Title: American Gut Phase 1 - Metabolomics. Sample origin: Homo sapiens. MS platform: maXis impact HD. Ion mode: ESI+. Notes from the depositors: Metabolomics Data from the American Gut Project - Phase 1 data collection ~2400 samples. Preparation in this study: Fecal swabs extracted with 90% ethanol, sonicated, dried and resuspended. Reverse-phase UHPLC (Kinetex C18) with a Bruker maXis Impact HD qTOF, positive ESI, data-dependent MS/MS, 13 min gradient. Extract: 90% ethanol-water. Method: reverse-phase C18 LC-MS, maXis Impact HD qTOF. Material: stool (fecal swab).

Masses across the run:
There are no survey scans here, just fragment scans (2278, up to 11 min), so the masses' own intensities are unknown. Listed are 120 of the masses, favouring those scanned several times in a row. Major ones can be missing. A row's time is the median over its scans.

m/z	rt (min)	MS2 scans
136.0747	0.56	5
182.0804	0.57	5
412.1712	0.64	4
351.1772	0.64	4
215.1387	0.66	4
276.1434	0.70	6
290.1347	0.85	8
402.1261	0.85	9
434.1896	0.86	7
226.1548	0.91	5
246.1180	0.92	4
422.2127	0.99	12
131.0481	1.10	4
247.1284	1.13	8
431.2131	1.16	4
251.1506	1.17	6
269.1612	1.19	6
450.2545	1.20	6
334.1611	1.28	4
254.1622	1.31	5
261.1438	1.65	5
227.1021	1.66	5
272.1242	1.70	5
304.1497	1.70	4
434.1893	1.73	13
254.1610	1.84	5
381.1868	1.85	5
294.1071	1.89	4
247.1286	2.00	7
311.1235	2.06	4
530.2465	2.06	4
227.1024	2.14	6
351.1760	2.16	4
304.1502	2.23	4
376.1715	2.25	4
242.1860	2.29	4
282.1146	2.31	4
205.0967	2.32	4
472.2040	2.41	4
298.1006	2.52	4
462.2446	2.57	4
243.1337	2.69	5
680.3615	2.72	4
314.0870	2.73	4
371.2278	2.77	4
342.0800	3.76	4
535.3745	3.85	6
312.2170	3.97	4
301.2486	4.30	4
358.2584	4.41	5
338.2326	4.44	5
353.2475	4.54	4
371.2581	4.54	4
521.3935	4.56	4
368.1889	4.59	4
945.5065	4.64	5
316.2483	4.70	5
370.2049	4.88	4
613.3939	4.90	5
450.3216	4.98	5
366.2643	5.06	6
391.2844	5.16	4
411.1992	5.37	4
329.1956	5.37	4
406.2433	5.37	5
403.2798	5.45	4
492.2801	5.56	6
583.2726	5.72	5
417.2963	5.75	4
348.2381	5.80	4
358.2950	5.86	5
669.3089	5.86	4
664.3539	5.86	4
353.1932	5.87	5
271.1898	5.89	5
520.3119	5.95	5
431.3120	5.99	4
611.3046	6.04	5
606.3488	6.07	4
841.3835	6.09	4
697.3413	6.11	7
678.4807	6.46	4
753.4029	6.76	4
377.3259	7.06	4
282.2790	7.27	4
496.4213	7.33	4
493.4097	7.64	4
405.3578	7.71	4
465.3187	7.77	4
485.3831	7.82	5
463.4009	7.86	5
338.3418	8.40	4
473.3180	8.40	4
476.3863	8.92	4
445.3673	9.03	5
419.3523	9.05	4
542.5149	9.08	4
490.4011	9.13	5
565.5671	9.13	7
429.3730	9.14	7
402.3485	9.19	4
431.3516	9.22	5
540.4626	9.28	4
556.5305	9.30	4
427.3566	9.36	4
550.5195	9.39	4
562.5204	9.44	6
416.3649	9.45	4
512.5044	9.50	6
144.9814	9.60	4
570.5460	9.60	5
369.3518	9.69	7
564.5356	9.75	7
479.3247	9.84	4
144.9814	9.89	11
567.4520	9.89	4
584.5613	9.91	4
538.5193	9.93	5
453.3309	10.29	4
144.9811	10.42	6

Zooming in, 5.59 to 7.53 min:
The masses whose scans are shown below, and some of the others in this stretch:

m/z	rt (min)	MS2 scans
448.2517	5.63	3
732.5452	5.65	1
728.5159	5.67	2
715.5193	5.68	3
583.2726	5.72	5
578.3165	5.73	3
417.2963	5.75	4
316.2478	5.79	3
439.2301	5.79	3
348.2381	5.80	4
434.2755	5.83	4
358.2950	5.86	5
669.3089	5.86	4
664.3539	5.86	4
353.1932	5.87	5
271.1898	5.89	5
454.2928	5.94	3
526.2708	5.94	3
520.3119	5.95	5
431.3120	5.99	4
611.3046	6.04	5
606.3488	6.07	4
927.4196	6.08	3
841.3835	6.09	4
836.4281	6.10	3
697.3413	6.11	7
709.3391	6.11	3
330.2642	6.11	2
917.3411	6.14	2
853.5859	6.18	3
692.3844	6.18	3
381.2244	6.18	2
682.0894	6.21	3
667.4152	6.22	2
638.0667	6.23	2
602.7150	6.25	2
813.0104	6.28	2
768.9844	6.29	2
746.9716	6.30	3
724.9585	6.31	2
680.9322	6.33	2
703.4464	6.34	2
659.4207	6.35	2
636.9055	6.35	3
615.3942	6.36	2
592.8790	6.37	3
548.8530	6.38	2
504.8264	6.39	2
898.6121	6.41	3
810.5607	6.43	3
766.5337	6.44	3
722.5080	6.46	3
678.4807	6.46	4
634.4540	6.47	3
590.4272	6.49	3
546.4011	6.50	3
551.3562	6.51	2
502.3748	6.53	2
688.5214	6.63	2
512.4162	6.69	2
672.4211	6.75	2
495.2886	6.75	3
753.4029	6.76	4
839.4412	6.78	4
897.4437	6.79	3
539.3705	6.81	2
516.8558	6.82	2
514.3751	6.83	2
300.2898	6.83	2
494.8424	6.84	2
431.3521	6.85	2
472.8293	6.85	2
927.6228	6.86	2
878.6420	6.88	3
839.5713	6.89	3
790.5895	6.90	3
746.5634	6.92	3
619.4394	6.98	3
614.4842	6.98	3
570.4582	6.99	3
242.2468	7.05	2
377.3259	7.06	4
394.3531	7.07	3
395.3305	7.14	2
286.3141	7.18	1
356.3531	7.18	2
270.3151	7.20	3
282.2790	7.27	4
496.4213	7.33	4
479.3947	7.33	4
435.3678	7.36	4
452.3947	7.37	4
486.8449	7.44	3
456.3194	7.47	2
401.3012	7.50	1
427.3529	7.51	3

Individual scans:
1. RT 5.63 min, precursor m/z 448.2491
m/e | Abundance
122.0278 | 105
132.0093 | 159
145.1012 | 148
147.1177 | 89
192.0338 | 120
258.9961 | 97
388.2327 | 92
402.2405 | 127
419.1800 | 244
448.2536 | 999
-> Losses from the precursor: CH2O2 to 402.2405. Small ions: 145.1012 C11H13+.

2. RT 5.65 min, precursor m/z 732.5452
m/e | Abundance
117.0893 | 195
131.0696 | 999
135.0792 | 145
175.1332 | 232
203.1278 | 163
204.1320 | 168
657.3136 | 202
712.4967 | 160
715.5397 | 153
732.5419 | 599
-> Ion formula probably C36H78NO13+. This scan alone may not settle the call.

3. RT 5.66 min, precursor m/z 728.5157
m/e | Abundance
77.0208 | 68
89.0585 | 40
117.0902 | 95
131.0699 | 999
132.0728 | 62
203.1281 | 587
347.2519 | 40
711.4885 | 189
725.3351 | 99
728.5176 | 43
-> Losses from the precursor: NH3 to 711.4885. Small ions: 131.0699 C6H11O3+.

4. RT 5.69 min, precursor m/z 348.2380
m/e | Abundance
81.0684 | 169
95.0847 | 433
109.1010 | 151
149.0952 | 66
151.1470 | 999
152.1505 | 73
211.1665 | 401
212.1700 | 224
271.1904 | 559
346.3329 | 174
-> Likely formula C17H30O6 ([M+NH4]+, ion C17H34NO6+).
Fragment ions: m/z 95.0847 C7H11+; m/z 109.1010 C8H13+; m/z 149.0952 C10H13O+; m/z 151.1470 C11H19+; m/z 271.1904 C15H27O4+ (loss of C2H7NO2)
Chance of each structure for C17H30O6 [M+NH4]+: (3,7-diacetyloxy-2,8-dimethylnonan-5-yl) acetate, CC(=O)OC(CC(OC(C)=O)C(C)C)CC(OC(C)=O)C(C)C: 13%; CCCCCCCCC(OC(C)=O)C(COC(C)=O)OC(C)=O (in silico): 11%; something else: 76%

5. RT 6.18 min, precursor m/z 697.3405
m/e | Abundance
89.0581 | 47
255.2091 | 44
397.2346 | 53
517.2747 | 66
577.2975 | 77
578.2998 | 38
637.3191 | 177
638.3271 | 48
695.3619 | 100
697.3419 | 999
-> Losses from the precursor: C2H4O2 to 637.3191, C6H12O6 to 517.2747.

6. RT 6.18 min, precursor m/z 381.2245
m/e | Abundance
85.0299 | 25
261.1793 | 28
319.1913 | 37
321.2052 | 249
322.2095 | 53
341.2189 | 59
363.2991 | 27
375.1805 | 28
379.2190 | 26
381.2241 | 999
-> Ion formula probably C19H34NaO6+.

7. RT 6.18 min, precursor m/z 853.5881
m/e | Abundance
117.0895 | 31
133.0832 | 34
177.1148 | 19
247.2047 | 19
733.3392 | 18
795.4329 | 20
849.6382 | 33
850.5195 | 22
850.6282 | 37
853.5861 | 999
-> Ion formula probably C42H86NaO15+. Another ion of the same compound would help confirm this.

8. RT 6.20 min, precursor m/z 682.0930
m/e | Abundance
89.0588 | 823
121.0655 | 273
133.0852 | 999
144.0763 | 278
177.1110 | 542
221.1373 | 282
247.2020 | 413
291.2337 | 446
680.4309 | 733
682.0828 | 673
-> Small ions: 89.0588 C4H9O2+. Commonly read as 89.0588 (polyethylene glycol unit), though other structures fit.

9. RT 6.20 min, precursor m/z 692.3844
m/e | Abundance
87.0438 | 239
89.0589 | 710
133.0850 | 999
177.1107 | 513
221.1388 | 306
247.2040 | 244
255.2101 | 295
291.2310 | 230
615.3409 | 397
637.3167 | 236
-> Ion formula probably C33H58NO14+.
Fragment ions: m/z 87.0438 C4H7O2+; m/z 89.0589 C4H9O2+; m/z 133.0850 C6H13O3+; m/z 177.1107 C8H17O4+; m/z 221.1388 C13H19NO2+•; m/z 247.2040 C17H27O+; m/z 255.2101 C19H27+; m/z 291.2310 C19H31O2+

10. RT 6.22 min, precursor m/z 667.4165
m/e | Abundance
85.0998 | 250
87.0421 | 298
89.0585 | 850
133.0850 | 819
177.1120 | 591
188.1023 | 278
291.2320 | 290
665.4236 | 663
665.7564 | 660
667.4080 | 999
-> Small ions: 89.0585 C4H9O2+. Commonly read as 89.0585 (polyethylene glycol unit), though other structures fit.

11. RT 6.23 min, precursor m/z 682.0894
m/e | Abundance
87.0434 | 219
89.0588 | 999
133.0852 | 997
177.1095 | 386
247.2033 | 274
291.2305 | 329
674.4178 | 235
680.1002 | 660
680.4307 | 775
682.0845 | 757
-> Small ions: 89.0588 C4H9O2+, 87.0434 C4H7O2+. Commonly read as 89.0588 (polyethylene glycol unit), though other structures fit.

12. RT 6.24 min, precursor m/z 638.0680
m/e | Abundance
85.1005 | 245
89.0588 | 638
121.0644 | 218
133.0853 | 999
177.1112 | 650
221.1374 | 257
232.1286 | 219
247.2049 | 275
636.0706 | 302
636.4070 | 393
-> Small ions: 133.0853 C6H13O3+, 121.0644 C8H9O+, 89.0588 C4H9O2+, 85.1005 C6H13+. Commonly read as 133.0853 (polyethylene glycol unit), 89.0588 (polyethylene glycol unit), though other structures fit.

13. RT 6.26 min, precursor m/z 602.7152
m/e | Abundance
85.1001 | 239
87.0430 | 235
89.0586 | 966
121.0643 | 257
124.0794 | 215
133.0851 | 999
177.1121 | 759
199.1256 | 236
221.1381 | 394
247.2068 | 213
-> Small ions: 121.0643 C8H9O+, 89.0586 C4H9O2+, 87.0430 C4H7O2+, 85.1001 C6H13+. Commonly read as 89.0586 (polyethylene glycol unit), though other structures fit.

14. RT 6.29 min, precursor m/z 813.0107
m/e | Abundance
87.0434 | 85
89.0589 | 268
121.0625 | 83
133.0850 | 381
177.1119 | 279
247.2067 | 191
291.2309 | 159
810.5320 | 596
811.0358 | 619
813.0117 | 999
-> Small ions: 89.0589 C4H9O2+, 87.0434 C4H7O2+. Commonly read as 89.0589 (polyethylene glycol unit), though other structures fit.

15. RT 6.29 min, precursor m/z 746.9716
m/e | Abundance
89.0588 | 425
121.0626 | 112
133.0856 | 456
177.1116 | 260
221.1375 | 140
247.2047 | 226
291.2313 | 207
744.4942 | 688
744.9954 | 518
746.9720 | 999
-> Small ions: 133.0856 C6H13O3+, 89.0588 C4H9O2+. Commonly read as 133.0856 (polyethylene glycol unit), 89.0588 (polyethylene glycol unit), though other structures fit.

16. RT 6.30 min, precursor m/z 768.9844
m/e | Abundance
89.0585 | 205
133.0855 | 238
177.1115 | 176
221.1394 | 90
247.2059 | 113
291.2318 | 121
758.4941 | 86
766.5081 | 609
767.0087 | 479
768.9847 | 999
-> Small ions: 133.0855 C6H13O3+, 89.0585 C4H9O2+. Commonly read as 133.0855 (polyethylene glycol unit), 89.0585 (polyethylene glycol unit), though other structures fit.

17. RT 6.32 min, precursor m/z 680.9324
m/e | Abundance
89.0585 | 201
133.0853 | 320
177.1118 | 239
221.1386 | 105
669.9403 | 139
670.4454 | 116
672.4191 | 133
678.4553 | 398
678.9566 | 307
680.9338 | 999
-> Small ions: 133.0853 C6H13O3+, 89.0585 C4H9O2+. Commonly read as 133.0853 (polyethylene glycol unit), 89.0585 (polyethylene glycol unit), though other structures fit.

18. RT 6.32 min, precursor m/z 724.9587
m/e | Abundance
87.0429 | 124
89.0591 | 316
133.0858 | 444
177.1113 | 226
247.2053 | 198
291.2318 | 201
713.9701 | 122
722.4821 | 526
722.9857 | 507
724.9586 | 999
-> Small ions: 133.0858 C6H13O3+, 89.0591 C4H9O2+, 87.0429 C4H7O2+. Commonly read as 133.0858 (polyethylene glycol unit), 89.0591 (polyethylene glycol unit), though other structures fit.

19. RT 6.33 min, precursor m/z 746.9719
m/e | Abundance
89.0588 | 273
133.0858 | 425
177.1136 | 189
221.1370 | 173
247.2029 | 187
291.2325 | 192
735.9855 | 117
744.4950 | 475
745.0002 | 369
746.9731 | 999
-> Small ions: 133.0858 C6H13O3+, 89.0588 C4H9O2+. Commonly read as 133.0858 (polyethylene glycol unit), 89.0588 (polyethylene glycol unit), though other structures fit.

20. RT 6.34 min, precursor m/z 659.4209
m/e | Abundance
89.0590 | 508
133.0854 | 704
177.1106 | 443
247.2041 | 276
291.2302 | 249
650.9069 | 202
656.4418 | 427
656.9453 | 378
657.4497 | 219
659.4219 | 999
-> Small ions: 133.0854 C6H13O3+, 89.0590 C4H9O2+. Commonly read as 133.0854 (polyethylene glycol unit), 89.0590 (polyethylene glycol unit), though other structures fit.

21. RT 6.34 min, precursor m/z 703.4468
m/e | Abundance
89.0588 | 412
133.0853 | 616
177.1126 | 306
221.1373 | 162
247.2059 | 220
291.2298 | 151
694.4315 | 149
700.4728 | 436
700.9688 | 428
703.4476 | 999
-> Small ions: 89.0588 C4H9O2+. Commonly read as 89.0588 (polyethylene glycol unit), though other structures fit.

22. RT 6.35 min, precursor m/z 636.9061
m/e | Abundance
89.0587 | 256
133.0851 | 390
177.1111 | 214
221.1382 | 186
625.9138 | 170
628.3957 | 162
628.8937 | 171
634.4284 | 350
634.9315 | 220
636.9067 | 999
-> Small ions: 89.0587 C4H9O2+. Commonly read as 89.0587 (polyethylene glycol unit), though other structures fit.

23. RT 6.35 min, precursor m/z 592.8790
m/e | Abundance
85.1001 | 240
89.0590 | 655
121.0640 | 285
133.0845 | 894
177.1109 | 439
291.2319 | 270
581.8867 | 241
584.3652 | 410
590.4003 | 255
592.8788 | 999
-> Small ions: 89.0590 C4H9O2+, 85.1001 C6H13+. Commonly read as 89.0590 (polyethylene glycol unit), though other structures fit.

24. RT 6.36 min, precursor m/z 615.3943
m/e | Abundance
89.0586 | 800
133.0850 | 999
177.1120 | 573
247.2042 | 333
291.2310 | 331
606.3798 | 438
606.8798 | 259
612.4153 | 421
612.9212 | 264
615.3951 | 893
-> Ion formula probably C29H59O13+. This scan alone may not settle the call.
Fragment ions: m/z 89.0586 C4H9O2+; m/z 133.0850 C6H13O3+; m/z 177.1120 C8H17O4+; m/z 247.2042 C17H27O+; m/z 291.2310 C19H31O2+; m/z 615.3951 precursor

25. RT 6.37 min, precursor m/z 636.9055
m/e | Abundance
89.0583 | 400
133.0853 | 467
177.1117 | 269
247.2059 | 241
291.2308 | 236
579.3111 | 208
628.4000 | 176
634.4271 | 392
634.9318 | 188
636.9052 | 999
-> Unknown.

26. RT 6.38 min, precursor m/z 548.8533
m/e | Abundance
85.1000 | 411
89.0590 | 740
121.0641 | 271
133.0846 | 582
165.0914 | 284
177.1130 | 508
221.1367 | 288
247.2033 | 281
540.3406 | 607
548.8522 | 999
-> Small ions: 89.0590 C4H9O2+, 85.1000 C6H13+. Commonly read as 89.0590 (polyethylene glycol unit), though other structures fit.

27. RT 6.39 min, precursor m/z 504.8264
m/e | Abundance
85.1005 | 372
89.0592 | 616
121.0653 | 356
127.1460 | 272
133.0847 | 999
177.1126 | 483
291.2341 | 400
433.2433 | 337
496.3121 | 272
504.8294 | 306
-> Small ions: 89.0592 C4H9O2+, 85.1005 C6H13+. Commonly read as 89.0592 (polyethylene glycol unit), though other structures fit.

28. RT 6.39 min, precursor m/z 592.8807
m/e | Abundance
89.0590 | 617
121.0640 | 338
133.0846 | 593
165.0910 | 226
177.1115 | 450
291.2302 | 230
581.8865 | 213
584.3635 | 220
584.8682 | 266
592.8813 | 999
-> Small ions: 165.0910 C10H13O2+, 89.0590 C4H9O2+. Commonly read as 89.0590 (polyethylene glycol unit), though other structures fit.

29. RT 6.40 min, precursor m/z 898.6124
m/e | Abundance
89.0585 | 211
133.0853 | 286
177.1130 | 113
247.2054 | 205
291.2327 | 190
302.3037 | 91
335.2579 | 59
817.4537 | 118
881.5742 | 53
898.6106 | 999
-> Ion formula probably C45H88NO16+.
Fragment ions: m/z 89.0585 C4H9O2+; m/z 133.0853 C6H13O3+; m/z 177.1130 C11H15NO+•; m/z 247.2054 C17H27O+; m/z 302.3037 C18H40NO2+; m/z 335.2579 C21H35O3+; m/z 881.5742 C45H85O16+ (loss of NH3); m/z 898.6106 precursor

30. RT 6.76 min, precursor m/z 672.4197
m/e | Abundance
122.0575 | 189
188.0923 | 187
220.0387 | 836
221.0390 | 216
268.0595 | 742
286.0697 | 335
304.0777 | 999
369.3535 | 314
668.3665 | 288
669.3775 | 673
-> Unknown.

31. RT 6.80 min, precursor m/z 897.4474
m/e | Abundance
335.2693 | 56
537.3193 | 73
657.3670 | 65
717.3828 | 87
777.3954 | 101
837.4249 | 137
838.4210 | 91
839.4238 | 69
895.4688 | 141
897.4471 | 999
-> Losses from the precursor: C2H4O2 to 837.4249, C6H12O6 to 717.3828.

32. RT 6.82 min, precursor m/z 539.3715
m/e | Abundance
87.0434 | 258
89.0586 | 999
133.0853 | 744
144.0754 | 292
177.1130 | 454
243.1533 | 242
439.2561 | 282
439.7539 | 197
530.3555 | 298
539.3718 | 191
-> Small ions: 144.0754 C5H10N3O2+, 89.0586 C4H9O2+, 87.0434 C4H7O2+. Commonly read as 89.0586 (polyethylene glycol unit), though other structures fit.

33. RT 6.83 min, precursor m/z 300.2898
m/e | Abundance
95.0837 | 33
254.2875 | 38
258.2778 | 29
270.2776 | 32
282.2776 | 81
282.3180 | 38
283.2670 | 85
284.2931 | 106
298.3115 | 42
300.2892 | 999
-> The ion is C18H38NO2+.

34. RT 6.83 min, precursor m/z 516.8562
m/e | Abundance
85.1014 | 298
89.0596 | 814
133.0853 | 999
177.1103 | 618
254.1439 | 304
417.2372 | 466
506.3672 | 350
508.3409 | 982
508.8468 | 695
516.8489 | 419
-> Small ions: 133.0853 C6H13O3+, 89.0596 C4H9O2+, 85.1014 C6H13+. Commonly read as 133.0853 (polyethylene glycol unit), 89.0596 (polyethylene glycol unit), though other structures fit.

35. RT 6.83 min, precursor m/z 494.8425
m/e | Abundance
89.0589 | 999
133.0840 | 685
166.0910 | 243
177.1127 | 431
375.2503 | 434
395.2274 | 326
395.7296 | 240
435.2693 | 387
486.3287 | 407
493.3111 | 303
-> Small ions: 89.0589 C4H9O2+. Commonly read as 89.0589 (polyethylene glycol unit), though other structures fit.

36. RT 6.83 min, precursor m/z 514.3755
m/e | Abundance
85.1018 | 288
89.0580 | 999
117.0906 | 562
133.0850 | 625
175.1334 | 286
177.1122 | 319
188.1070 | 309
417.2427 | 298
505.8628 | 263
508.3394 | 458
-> Ion formula probably C28H52NO7+. This scan alone may not settle the call.

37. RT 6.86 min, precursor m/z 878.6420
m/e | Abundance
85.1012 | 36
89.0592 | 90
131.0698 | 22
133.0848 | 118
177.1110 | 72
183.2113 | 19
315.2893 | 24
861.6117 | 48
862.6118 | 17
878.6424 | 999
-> Ion formula probably C43H92NO16+.
Fragment ions: m/z 85.1012 C6H13+; m/z 89.0592 C4H9O2+; m/z 131.0698 C6H11O3+; m/z 133.0848 C6H13O3+; m/z 177.1110 C8H17O4+; m/z 315.2893 C19H39O3+; m/z 861.6117 C43H89O16+ (loss of NH3); m/z 878.6424 precursor
Chance of each structure for C43H88O16 [M+NH4]+: CCCCCCCCCCCCCOCCOCCOCCOCCOCCOCCOCCOCCOCCOCCOCCOCCOCCOCCOCCO: 36%; CC(C)CCCCCCCCCCOCCOCCOCCOCCOCCOCCOCCOCCOCCOCCOCCOCCOCCOCCOCCO: 7%; something else: 57%

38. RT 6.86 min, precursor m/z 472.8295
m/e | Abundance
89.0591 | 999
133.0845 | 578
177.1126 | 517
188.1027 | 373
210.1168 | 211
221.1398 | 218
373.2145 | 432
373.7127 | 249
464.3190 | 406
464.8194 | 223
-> Small ions: 89.0591 C4H9O2+. Commonly read as 89.0591 (polyethylene glycol unit), though other structures fit.

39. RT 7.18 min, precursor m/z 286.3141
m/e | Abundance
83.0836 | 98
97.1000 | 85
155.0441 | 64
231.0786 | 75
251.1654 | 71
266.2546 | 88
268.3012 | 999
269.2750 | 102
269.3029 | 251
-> No confident match or formula.

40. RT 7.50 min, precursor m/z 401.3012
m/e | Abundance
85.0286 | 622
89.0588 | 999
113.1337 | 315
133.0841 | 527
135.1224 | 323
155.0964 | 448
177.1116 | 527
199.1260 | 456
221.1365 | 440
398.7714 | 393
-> Small ions: 89.0588 C4H9O2+, 85.0286 C4H5O2+. Commonly read as 89.0588 (polyethylene glycol unit), though other structures fit. Tentative formulas, best first: C21H41N2O5+, score 0.09.

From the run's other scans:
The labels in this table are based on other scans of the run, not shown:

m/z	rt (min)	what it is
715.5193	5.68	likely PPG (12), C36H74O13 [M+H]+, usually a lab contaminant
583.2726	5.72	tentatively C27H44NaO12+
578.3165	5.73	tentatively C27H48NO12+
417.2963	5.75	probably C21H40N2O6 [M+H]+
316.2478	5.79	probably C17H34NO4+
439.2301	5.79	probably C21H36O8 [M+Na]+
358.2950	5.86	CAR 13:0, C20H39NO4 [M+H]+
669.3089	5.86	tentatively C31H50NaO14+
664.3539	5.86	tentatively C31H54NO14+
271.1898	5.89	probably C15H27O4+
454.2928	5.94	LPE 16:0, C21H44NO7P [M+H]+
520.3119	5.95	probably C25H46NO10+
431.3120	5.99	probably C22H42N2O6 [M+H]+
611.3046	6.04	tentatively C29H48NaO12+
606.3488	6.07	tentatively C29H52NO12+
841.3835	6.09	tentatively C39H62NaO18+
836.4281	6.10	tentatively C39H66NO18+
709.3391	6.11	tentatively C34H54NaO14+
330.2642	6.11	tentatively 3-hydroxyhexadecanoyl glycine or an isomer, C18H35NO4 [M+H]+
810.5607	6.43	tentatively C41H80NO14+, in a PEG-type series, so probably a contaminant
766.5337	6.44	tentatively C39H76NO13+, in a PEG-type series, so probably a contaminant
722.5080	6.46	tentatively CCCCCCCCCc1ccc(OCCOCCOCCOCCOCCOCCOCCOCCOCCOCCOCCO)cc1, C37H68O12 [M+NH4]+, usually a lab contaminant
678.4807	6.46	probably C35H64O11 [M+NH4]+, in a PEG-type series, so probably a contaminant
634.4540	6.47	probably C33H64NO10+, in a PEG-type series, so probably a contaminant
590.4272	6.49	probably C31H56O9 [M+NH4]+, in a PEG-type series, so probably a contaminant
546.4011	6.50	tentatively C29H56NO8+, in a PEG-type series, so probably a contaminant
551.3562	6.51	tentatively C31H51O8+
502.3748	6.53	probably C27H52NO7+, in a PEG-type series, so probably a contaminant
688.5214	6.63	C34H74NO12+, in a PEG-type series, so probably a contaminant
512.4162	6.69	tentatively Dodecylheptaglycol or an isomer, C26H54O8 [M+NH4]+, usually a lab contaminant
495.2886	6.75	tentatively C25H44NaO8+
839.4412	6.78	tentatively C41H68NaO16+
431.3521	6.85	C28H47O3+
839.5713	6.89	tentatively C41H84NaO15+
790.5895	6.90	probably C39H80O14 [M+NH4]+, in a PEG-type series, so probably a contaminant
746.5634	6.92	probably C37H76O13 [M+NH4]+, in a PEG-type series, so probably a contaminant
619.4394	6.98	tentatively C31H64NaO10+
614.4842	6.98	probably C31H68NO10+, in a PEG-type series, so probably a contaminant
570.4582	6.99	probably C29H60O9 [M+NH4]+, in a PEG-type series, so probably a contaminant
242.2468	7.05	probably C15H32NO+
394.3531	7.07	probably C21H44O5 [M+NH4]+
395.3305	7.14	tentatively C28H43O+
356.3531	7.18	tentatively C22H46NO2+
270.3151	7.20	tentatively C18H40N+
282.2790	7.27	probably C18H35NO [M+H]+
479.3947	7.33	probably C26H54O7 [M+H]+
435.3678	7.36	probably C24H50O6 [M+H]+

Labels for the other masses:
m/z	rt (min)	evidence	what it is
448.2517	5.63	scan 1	unlabelled
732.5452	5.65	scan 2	tentatively C36H78NO13+
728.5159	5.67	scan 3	unlabelled
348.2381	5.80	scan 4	probably C17H30O6 [M+NH4]+
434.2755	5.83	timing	probably [M+NH4]+ of the molecule that gives 439.2301 (C21H36O8)
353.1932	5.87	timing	probably [M+Na]+ of the molecule that gives 348.2381 (C17H30O6)
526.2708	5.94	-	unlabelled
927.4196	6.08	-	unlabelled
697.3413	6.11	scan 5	unlabelled
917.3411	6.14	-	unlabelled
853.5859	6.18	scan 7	tentatively C42H86NaO15+
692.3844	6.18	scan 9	tentatively C33H58NO14+
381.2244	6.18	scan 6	tentatively C19H34NaO6+
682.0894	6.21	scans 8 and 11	unlabelled
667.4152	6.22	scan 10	unlabelled
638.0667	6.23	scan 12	unlabelled
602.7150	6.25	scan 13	unlabelled
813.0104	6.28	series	probably a PEG-type polymer or detergent, in a series with steps of C2H4O
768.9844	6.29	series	probably a PEG-type polymer or detergent, in a series with steps of C2H4O
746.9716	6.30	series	probably a PEG-type polymer or detergent, in a series with steps of C2H4O
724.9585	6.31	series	probably a PEG-type polymer or detergent, in a series with steps of C2H4O
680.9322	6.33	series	probably a PEG-type polymer or detergent, in a series with steps of C2H4O
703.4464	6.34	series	probably a PEG-type polymer or detergent, in a series with steps of C2H4O
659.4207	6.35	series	probably a PEG-type polymer or detergent, in a series with steps of C2H4O
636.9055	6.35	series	probably a PEG-type polymer or detergent, in a series with steps of C2H4O
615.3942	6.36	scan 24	tentatively C29H59O13+, in a PEG-type series, so probably a contaminant
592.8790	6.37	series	probably a PEG-type polymer or detergent, in a series with steps of C2H4O
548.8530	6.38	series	probably a PEG-type polymer or detergent, in a series with steps of C2H4O
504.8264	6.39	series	probably a PEG-type polymer or detergent, in a series with steps of C2H4O
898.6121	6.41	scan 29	tentatively C45H88NO16+, in a PEG-type series, so probably a contaminant
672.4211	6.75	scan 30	unlabelled
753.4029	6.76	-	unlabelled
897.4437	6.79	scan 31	unlabelled
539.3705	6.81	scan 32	unlabelled
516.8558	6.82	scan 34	unlabelled
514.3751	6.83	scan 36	tentatively C28H52NO7+
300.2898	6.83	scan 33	probably C18H38NO2+
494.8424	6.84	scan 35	unlabelled
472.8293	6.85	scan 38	unlabelled
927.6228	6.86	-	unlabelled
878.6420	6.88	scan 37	tentatively C43H92NO16+, in a PEG-type series, so probably a contaminant
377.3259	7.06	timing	probably [M+H]+ of the molecule that gives 394.3531 (C21H44O5)
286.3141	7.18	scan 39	unlabelled
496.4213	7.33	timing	probably [M+NH4]+ of the molecule that gives 479.3947 (C26H54O7)
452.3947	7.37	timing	probably [M+NH4]+ of the molecule that gives 435.3678 (C24H50O6)
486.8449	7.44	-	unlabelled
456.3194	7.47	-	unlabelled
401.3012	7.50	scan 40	unlabelled
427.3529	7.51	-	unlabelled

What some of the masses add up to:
- At 5.79 min, 2 masses probably come from one molecule, C21H36O8: 439.2301 [M+Na]+ and 434.2755 [M+NH4]+.
- At 5.80 min, 2 masses probably come from one molecule, C17H30O6: 348.2381 [M+NH4]+ and 353.1932 [M+Na]+.
- At 7.07 min, 2 masses probably come from one molecule, C21H44O5: 394.3531 [M+NH4]+ and 377.3259 [M+H]+.
- At 7.33 min, 2 masses probably come from one molecule, C26H54O7: 479.3947 [M+H]+ and 496.4213 [M+NH4]+.
- At 7.36 min, 2 masses probably come from one molecule, C24H50O6: 435.3678 [M+H]+ and 452.3947 [M+NH4]+.